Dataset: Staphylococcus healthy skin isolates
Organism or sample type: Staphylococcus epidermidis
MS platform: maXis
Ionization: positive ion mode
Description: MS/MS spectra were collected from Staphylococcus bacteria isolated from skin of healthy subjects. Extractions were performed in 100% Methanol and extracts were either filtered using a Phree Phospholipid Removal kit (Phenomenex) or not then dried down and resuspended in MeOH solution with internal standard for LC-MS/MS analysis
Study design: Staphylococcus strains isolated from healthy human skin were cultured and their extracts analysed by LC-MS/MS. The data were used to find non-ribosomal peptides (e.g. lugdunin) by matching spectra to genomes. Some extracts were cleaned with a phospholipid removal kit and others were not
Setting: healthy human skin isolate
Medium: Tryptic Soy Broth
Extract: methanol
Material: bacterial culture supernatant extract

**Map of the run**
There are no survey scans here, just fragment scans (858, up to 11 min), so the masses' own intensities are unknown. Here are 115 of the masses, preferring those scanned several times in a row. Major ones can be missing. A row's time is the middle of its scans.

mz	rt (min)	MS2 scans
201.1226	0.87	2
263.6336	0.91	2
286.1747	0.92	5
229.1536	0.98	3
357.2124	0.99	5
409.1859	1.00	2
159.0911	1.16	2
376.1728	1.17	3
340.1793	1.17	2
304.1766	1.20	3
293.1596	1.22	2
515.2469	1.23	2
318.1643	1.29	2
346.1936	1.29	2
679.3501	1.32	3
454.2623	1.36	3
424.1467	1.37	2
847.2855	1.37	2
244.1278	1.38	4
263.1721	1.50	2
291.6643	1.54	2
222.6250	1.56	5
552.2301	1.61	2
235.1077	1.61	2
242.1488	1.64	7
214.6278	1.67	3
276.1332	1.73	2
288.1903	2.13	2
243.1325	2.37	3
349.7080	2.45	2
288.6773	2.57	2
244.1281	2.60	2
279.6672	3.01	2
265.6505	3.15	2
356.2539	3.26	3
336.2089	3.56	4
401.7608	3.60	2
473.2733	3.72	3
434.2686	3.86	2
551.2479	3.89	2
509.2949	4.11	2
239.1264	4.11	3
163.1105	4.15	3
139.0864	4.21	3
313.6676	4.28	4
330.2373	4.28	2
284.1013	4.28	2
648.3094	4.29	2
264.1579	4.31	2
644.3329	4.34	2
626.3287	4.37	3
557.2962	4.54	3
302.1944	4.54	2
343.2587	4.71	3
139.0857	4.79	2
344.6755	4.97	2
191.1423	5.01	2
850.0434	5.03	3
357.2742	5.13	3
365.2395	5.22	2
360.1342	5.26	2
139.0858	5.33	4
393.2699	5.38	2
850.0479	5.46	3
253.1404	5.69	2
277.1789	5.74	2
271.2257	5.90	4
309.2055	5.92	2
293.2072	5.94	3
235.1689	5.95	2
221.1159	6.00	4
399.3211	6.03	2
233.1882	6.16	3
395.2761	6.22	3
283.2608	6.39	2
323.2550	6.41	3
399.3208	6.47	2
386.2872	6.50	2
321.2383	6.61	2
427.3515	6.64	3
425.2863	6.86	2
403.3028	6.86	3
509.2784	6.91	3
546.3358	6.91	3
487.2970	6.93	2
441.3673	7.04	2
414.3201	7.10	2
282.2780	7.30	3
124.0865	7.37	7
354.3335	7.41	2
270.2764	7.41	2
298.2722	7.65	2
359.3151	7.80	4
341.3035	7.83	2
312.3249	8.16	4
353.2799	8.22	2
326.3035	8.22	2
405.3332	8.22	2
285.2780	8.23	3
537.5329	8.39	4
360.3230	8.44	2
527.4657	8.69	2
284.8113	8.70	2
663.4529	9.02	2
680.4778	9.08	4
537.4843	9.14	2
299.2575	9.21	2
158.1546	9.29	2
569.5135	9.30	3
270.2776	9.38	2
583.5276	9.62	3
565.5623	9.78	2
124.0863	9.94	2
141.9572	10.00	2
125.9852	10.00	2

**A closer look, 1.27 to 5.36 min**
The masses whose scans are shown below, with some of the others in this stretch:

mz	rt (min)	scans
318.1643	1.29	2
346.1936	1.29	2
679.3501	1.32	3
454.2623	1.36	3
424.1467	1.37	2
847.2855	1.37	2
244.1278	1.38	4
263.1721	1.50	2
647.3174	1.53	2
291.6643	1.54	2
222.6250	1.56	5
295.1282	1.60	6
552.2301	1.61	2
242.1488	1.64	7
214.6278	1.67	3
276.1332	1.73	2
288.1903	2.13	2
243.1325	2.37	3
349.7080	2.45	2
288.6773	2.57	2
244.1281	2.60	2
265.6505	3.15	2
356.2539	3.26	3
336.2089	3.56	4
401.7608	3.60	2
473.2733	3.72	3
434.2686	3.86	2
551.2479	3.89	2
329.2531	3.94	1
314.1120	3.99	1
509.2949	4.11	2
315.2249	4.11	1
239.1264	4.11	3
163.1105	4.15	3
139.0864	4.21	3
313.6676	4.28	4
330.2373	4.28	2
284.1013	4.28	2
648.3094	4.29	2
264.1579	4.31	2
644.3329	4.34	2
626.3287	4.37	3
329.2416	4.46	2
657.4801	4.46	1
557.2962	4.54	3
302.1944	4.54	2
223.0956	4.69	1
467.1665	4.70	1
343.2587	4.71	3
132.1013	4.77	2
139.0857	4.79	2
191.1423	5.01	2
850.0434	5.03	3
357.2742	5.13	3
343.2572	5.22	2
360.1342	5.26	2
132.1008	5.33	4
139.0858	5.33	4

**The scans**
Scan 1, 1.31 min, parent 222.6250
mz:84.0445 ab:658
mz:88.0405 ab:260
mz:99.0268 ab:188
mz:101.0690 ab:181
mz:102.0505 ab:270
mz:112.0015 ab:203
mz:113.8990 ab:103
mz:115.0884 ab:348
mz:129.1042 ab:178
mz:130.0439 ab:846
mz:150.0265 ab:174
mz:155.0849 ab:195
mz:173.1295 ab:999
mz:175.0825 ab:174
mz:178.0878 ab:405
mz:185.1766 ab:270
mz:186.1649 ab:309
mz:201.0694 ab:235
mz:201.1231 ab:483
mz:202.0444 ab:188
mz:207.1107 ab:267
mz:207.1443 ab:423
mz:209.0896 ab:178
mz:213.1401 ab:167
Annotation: Unassigned.

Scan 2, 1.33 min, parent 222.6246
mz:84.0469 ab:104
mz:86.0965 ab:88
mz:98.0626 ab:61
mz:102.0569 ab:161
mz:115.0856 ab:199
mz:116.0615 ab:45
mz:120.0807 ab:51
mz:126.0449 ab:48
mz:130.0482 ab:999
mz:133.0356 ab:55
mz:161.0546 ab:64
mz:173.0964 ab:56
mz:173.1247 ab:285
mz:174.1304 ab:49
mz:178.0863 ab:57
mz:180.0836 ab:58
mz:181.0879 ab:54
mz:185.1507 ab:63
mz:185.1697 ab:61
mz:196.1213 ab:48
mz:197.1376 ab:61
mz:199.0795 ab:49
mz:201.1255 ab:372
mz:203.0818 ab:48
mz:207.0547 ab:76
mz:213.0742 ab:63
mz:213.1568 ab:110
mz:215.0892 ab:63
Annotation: No annotation.

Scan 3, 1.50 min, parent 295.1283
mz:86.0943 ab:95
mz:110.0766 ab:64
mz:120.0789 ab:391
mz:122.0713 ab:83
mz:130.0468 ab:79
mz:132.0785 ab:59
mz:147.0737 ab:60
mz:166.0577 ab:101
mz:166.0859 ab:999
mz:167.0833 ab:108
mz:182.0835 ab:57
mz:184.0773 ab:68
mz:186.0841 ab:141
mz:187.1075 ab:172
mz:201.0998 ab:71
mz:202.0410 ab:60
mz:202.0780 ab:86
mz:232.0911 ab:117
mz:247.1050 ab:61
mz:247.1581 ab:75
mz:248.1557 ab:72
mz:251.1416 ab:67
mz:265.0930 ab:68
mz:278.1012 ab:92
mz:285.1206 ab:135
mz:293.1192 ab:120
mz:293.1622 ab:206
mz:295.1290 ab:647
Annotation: Losses from the precursor: C5H7NO3 to 166.0859. Assigned product ions: 166.0859 C9H12NO2+, 120.0789 C8H10N+. [M+H]+ of C14H18N2O5; best candidate, uncertain: Glutamylphenylalanine, NC(CCC(=O)NC(Cc1ccccc1)C(=O)O)C(=O)O. Class: Carboxylic acids and derivatives.
Chance of each structure for C14H18N2O5 [M+H]+: 0.56 Glutamylphenylalanine, NC(CCC(=O)NC(Cc1ccccc1)C(=O)O)C(=O)O; 0.44 not listed

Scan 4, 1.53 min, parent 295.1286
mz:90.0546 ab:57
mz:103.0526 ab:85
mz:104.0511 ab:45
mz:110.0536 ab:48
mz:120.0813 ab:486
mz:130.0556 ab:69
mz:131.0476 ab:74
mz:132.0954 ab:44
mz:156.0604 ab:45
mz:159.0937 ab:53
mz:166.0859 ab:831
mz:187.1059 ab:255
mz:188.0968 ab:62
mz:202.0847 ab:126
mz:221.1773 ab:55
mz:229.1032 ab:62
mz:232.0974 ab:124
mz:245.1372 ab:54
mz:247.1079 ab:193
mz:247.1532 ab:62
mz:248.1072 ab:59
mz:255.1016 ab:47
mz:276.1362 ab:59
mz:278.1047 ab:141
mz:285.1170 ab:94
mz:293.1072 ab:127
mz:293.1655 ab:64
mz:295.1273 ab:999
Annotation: Losses from the precursor: NH3 to 278.1047, C5H7NO3 to 166.0859. Assigned product ions: 247.1079 C13H15N2O3+, 187.1059 C8H15N2O3+, 166.0859 C9H12NO2+, 120.0813 C8H10N+. [M+H]+ of C14H18N2O5; best candidate, uncertain: Glutamylphenylalanine, NC(CCC(=O)NC(Cc1ccccc1)C(=O)O)C(=O)O. Class: Carboxylic acids and derivatives.
Chance of each structure for C14H18N2O5 [M+H]+: 0.56 Glutamylphenylalanine, NC(CCC(=O)NC(Cc1ccccc1)C(=O)O)C(=O)O; 0.44 not listed

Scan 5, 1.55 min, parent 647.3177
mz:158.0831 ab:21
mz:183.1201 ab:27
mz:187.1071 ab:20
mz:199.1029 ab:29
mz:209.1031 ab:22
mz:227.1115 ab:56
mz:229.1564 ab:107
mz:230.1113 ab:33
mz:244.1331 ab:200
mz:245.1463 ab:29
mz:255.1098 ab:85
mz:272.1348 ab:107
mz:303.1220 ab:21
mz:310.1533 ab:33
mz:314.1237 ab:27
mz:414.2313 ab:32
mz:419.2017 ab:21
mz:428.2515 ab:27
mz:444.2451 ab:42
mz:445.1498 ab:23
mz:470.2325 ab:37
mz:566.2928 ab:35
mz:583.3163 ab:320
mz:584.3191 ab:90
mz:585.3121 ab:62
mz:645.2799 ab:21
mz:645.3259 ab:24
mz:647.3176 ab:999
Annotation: Best ion formula, uncertain: C26H47N8O9S+. A better scan would help confirm this.

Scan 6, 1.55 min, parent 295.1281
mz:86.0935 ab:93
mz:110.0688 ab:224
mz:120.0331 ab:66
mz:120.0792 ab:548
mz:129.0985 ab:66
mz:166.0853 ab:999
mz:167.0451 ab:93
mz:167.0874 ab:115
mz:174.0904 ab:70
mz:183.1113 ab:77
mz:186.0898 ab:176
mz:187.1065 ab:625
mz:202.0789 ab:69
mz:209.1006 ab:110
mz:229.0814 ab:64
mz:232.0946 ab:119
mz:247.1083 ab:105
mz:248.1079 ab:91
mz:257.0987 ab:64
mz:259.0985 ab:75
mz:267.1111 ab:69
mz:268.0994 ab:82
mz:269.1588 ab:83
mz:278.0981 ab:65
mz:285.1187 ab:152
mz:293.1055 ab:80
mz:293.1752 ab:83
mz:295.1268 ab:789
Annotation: Losses from the precursor: C5H7NO3 to 166.0853. Peaks explained: 187.1065 C8H15N2O3+, 166.0853 C9H12NO2+. [M+H]+ of C14H18N2O5; best candidate, uncertain: Glutamylphenylalanine, NC(CCC(=O)NC(Cc1ccccc1)C(=O)O)C(=O)O. Class: Carboxylic acids and derivatives.
Chance of each structure for C14H18N2O5 [M+H]+: 0.56 Glutamylphenylalanine, NC(CCC(=O)NC(Cc1ccccc1)C(=O)O)C(=O)O; 0.44 not listed

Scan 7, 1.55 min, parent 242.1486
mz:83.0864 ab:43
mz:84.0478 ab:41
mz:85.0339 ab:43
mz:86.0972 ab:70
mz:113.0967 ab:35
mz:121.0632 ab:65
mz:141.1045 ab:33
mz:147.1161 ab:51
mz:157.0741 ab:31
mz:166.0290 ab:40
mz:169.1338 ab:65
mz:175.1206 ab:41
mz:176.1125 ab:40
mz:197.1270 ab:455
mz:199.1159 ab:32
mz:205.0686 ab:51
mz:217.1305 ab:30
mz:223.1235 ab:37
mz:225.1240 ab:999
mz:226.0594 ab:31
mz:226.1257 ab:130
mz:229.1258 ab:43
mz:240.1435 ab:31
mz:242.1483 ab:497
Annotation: Losses from the precursor: NH3 to 225.1240, CH3NO to 197.1270. Assigned product ions: 225.1240 C11H17N2O3+, 197.1270 C10H17N2O2+. Tentatively CC(C)CC1NC(=O)C(CCC(N)=O)NC1=O or a related isomer (C11H19N3O3, [M+H]+). Class: Carboxylic acids and derivatives.

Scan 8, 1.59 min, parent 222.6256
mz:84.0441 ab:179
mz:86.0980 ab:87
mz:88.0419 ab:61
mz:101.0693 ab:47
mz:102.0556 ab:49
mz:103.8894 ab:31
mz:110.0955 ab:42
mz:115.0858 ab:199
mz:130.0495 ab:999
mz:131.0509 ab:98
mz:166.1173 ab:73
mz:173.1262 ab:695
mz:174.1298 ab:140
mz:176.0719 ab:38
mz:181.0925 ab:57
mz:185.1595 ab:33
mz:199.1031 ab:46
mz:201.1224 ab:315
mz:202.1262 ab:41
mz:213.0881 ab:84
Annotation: Unassigned.

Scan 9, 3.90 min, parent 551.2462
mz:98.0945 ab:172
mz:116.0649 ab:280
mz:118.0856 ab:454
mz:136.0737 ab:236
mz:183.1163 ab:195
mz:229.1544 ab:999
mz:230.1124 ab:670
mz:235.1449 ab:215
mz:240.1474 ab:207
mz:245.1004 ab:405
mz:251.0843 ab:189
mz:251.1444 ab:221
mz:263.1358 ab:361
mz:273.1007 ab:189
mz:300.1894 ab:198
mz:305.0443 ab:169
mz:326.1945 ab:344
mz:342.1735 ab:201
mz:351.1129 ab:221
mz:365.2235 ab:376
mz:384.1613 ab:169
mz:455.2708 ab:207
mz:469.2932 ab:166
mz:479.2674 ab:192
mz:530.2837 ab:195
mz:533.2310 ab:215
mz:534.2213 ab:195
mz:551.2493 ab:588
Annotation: Losses from the precursor: NH3 to 534.2213. Small ions: 118.0856 C5H12NO2+, 98.0945 C6H12N+.

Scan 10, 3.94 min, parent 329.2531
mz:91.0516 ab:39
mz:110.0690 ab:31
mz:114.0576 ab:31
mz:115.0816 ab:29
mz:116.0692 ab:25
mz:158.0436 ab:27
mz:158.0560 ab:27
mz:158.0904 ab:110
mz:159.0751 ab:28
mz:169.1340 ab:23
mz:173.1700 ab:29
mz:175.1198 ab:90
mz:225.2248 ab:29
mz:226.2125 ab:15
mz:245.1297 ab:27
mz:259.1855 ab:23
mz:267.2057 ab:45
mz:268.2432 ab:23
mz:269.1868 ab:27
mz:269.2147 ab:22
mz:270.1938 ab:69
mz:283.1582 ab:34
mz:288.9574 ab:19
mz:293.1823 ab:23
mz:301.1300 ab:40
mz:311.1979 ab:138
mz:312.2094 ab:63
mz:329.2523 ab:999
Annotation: The ion is C16H33N4O3+. A better scan would help confirm this.

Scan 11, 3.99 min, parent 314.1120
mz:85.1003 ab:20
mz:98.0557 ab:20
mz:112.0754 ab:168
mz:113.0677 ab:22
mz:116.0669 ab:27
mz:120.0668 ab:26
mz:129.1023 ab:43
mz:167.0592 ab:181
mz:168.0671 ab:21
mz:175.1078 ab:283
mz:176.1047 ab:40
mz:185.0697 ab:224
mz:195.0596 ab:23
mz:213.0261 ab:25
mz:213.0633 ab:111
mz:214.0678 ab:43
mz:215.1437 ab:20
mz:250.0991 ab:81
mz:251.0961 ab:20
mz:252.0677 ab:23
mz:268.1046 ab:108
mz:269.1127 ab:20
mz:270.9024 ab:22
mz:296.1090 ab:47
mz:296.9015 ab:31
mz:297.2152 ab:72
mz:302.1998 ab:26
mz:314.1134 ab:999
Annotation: Losses from the precursor: CH2O2 to 268.1046, CH2O2 + H2O to 250.0991, C5H7NO3 to 185.0697. Likely formula C16H15N3O4 ([M+H]+, ion C16H16N3O4+). A better scan would help confirm this.

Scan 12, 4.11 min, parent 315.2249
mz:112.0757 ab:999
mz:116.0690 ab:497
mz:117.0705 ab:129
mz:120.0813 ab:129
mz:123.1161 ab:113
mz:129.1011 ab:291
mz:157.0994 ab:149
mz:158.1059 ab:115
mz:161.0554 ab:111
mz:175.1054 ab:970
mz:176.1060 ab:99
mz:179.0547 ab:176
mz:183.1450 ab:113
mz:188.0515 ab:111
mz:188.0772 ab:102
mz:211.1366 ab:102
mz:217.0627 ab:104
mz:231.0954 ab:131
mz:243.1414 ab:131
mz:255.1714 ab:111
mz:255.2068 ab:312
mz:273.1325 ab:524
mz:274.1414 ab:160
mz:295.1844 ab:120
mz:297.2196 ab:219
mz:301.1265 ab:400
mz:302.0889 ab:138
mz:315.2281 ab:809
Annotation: Losses from the precursor: C2H4O2 to 255.2068. Likely formula C16H30N2O4 ([M+H]+, ion C16H31N2O4+). Class: Carboxylic acids and derivatives. A better scan would help confirm this.
Chance of each structure for C16H30N2O4 [M+H]+: 0.06 CCCCCCCCC(=O)NC(CCCNC(C)=O)C(=O)O (in silico); 0.04 CCCCCCCCC(=O)NCCCC(NC(C)=O)C(=O)O (in silico); 0.90 not listed

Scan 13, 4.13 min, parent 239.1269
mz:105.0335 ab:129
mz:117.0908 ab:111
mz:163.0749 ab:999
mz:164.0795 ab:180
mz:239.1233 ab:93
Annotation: Assigned product ions: 163.0749 C10H11O2+, 117.0908 C6H13O2+, 105.0335 C7H5O+. Likely formula C13H18O4 ([M+H]+, ion C13H19O4+). Class: Benzene and substituted derivatives.

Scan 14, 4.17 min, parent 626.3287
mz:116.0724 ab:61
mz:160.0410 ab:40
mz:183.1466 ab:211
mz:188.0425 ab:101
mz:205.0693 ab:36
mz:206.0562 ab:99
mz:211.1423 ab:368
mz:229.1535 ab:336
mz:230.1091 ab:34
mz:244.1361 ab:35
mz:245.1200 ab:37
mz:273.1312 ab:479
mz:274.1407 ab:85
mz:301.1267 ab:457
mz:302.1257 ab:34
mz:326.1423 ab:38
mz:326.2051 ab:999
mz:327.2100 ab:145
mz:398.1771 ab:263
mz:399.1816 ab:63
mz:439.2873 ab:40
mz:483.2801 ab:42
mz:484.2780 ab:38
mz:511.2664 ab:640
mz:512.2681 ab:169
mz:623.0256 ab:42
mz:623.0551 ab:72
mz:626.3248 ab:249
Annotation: Fragment formulas: 229.1535 C11H21N2O3+, 206.0562 C9H8N3O3+. Likely formula C31H43N7O7 ([M+H]+, ion C31H44N7O7+).

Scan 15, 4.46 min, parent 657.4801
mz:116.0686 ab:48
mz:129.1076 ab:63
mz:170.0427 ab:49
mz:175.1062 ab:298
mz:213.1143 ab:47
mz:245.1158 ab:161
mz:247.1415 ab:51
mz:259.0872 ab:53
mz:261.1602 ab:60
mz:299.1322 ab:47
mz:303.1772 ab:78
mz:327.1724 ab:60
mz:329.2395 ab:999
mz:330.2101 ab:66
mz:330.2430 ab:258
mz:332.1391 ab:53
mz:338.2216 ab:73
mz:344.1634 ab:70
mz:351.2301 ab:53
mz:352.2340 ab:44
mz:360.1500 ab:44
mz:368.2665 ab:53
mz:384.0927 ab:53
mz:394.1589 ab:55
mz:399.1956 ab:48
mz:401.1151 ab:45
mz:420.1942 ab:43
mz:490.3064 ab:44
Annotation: Likely formula C17H32N2O4 ([2M+H]+, ion C34H65N4O8+). Another ion of the same compound would help confirm this.

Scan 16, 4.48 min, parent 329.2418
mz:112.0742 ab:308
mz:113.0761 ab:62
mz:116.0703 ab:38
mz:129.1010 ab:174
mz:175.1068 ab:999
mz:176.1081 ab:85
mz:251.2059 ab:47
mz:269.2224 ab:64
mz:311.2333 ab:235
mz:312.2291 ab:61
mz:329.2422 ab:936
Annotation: Comes out with scan 15, and the two masses fit one molecule, C17H32N2O4, as [2M+H]+ there and [M+H]+ here. The ion is then C17H33N2O4+.

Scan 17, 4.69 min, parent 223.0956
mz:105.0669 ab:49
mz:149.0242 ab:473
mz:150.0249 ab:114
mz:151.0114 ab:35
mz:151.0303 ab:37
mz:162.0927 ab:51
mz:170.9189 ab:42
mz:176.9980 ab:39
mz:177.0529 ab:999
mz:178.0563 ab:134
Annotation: Losses from the precursor: C2H6O to 177.0529. [M+H]+ of C12H14O4, probably Diethyl phthalate, CCOC(=O)c1ccccc1C(=O)OCC. A better scan would help confirm this.
Chance of each structure for C12H14O4 [M+H]+: 0.75 Diethyl phthalate, CCOC(=O)c1ccccc1C(=O)OCC; 0.06 3,3-diethoxy-2-benzofuran-1-one, CCOC1(OCC)OC(=O)c2ccccc21; 0.19 not listed

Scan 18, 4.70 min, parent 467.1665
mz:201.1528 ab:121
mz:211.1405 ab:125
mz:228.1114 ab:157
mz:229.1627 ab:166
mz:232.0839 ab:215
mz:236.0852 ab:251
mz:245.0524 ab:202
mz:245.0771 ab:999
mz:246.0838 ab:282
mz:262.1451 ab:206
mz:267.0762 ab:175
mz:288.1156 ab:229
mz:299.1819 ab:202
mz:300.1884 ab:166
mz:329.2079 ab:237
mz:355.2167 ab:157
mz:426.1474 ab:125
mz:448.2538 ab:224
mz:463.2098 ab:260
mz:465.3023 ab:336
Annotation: Appears at about the same time as scan 17, and the two masses fit one molecule, C12H14O4, as [M+H]+ there and [2M+Na]+ here. [2M+Na]+ of C12H14O4, probably Diethyl phthalate, CCOC(=O)c1ccccc1C(=O)OCC. Another ion of the same compound would help confirm this.

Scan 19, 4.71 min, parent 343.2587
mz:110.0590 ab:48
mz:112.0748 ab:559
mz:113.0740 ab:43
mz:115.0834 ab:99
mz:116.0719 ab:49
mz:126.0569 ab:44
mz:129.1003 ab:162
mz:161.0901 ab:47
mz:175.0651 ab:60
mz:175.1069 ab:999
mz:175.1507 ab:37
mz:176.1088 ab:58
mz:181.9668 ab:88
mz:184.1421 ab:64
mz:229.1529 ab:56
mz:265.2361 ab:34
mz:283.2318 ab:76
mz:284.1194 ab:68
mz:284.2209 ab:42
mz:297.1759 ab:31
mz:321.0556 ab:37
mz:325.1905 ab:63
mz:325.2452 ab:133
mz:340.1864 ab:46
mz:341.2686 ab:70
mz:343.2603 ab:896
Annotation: Assigned product ions: 175.1069 C7H15N2O3+, 129.1003 C6H13N2O+, 112.0748 C6H10NO+. Likely formula C18H34N2O4 ([M+H]+, ion C18H35N2O4+). Class: Carboxylic acids and derivatives.
Chance of each structure for C18H34N2O4 [M+H]+: 0.11 CCCCCCCCCCC(=O)NC(CCCNC(C)=O)C(=O)O (in silico); 0.03 CCCCCCCCCCC(=O)NCCCC(NC(C)=O)C(=O)O (in silico); 0.86 not listed

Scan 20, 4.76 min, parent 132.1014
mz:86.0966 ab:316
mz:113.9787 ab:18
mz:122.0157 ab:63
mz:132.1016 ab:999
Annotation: Likely formula C6H13NO2 ([M+H]+, ion C6H14NO2+). Class: Carboxylic acids and derivatives.
Chance of each structure for C6H13NO2 [M+H]+: 0.27 Isoleucine, CCC(C)C(N)C(=O)O; 0.05 Leucine, CC(C)CC(N)C(=O)O; 0.68 not listed

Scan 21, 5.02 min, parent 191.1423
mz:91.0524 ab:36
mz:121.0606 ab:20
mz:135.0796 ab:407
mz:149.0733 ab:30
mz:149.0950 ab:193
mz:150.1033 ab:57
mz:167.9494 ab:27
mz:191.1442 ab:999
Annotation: Assigned product ions: 149.0950 C10H13O+, 135.0796 C9H11O+, 91.0524 C7H7+. The ion is C13H19O+.

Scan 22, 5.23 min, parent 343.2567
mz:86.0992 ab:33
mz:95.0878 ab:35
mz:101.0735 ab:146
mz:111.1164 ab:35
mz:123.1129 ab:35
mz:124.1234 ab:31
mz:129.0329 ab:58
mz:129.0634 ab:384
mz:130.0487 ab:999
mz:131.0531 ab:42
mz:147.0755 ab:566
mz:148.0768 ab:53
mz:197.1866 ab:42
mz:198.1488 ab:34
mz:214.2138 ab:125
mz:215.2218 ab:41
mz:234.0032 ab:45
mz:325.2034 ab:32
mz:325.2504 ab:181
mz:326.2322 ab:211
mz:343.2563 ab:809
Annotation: Assigned ions: 326.2322 C18H32NO4+, 325.2504 C18H33N2O3+, 147.0755 C5H11N2O3+, 130.0487 C5H8NO3+. Likely formula C18H34N2O4 ([M+H]+, ion C18H35N2O4+). Class: Carboxylic acids and derivatives.

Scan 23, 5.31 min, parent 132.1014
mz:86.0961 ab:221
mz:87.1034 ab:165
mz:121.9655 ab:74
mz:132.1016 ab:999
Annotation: Likely formula C6H13NO2 ([M+H]+, ion C6H14NO2+). Class: Carboxylic acids and derivatives.
Chance of each structure for C6H13NO2 [M+H]+: 0.27 Isoleucine, CCC(C)C(N)C(=O)O; 0.05 Leucine, CC(C)CC(N)C(=O)O; 0.03 Norleucine, CCCCC(N)C(=O)O; 0.65 not listed

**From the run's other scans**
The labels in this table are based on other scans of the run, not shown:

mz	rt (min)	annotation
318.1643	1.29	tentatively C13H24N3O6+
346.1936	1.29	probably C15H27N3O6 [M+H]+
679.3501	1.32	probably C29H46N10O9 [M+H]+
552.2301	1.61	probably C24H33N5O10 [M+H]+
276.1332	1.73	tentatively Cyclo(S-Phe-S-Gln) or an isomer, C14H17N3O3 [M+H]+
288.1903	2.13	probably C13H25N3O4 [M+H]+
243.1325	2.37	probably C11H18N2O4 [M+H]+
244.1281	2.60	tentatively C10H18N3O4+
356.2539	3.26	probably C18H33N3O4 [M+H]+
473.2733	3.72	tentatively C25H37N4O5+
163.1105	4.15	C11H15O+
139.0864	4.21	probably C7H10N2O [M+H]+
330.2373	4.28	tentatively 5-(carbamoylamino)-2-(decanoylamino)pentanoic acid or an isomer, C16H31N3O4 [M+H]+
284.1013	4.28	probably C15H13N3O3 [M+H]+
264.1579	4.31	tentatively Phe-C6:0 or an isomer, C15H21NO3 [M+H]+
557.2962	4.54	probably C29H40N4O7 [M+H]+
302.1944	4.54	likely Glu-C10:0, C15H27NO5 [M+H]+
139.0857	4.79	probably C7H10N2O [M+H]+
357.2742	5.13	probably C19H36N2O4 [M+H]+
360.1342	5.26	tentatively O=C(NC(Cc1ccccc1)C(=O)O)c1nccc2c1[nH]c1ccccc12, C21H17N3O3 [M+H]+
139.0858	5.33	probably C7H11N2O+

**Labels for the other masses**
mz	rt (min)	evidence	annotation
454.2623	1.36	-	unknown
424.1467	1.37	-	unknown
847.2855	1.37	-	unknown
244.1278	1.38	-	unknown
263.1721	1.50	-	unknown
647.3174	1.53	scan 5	tentatively C26H47N8O9S+
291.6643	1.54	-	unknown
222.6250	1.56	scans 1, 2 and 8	unknown
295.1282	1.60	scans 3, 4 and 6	tentatively Glutamylphenylalanine, C14H18N2O5 [M+H]+
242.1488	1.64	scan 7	tentatively CC(C)CC1NC(=O)C(CCC(N)=O)NC1=O or an isomer, C11H19N3O3 [M+H]+
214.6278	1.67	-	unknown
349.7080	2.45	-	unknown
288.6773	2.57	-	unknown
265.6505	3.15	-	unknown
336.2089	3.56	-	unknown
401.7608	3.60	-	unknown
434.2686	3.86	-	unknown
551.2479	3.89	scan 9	unknown
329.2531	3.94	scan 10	probably C16H33N4O3+
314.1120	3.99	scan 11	probably C16H15N3O4 [M+H]+
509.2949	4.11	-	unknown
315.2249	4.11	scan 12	probably C16H30N2O4 [M+H]+
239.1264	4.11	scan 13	probably C13H18O4 [M+H]+
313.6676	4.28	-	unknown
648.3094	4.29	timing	probably [M+Na]+ of the molecule that gives 626.3287 (C31H43N7O7)
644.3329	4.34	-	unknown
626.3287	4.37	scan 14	probably C31H43N7O7 [M+H]+
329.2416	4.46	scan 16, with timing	probably [M+H]+ of the molecule that gives 657.4801 (C17H32N2O4)
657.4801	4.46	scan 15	probably C17H32N2O4 [2M+H]+
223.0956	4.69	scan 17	likely Diethyl phthalate, C12H14O4 [M+H]+, usually a lab contaminant
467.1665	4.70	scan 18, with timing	probably [2M+Na]+ of the molecule that gives 223.0956 (likely Diethyl phthalate), usually a lab contaminant
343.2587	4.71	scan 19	probably C18H34N2O4 [M+H]+
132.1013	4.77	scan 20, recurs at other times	probably C6H13NO2 [M+H]+ (perhaps background, or a peak's tail)
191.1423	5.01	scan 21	C13H19O+
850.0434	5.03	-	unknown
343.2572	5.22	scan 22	probably C18H34N2O4 [M+H]+
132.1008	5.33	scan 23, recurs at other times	probably C6H13NO2 [M+H]+ (perhaps background, or a peak's tail)

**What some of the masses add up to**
- At 4.37 min, 2 masses probably come from one molecule, C31H43N7O7: 626.3287 [M+H]+ and 648.3094 [M+Na]+.
- At 4.46 min, 2 masses probably come from one molecule, C17H32N2O4: 657.4801 [2M+H]+ and 329.2416 [M+H]+.
- At 4.69 min, 2 masses probably come from one molecule, likely Diethyl phthalate (C12H14O4), usually a lab contaminant: 223.0956 [M+H]+ and 467.1665 [2M+Na]+.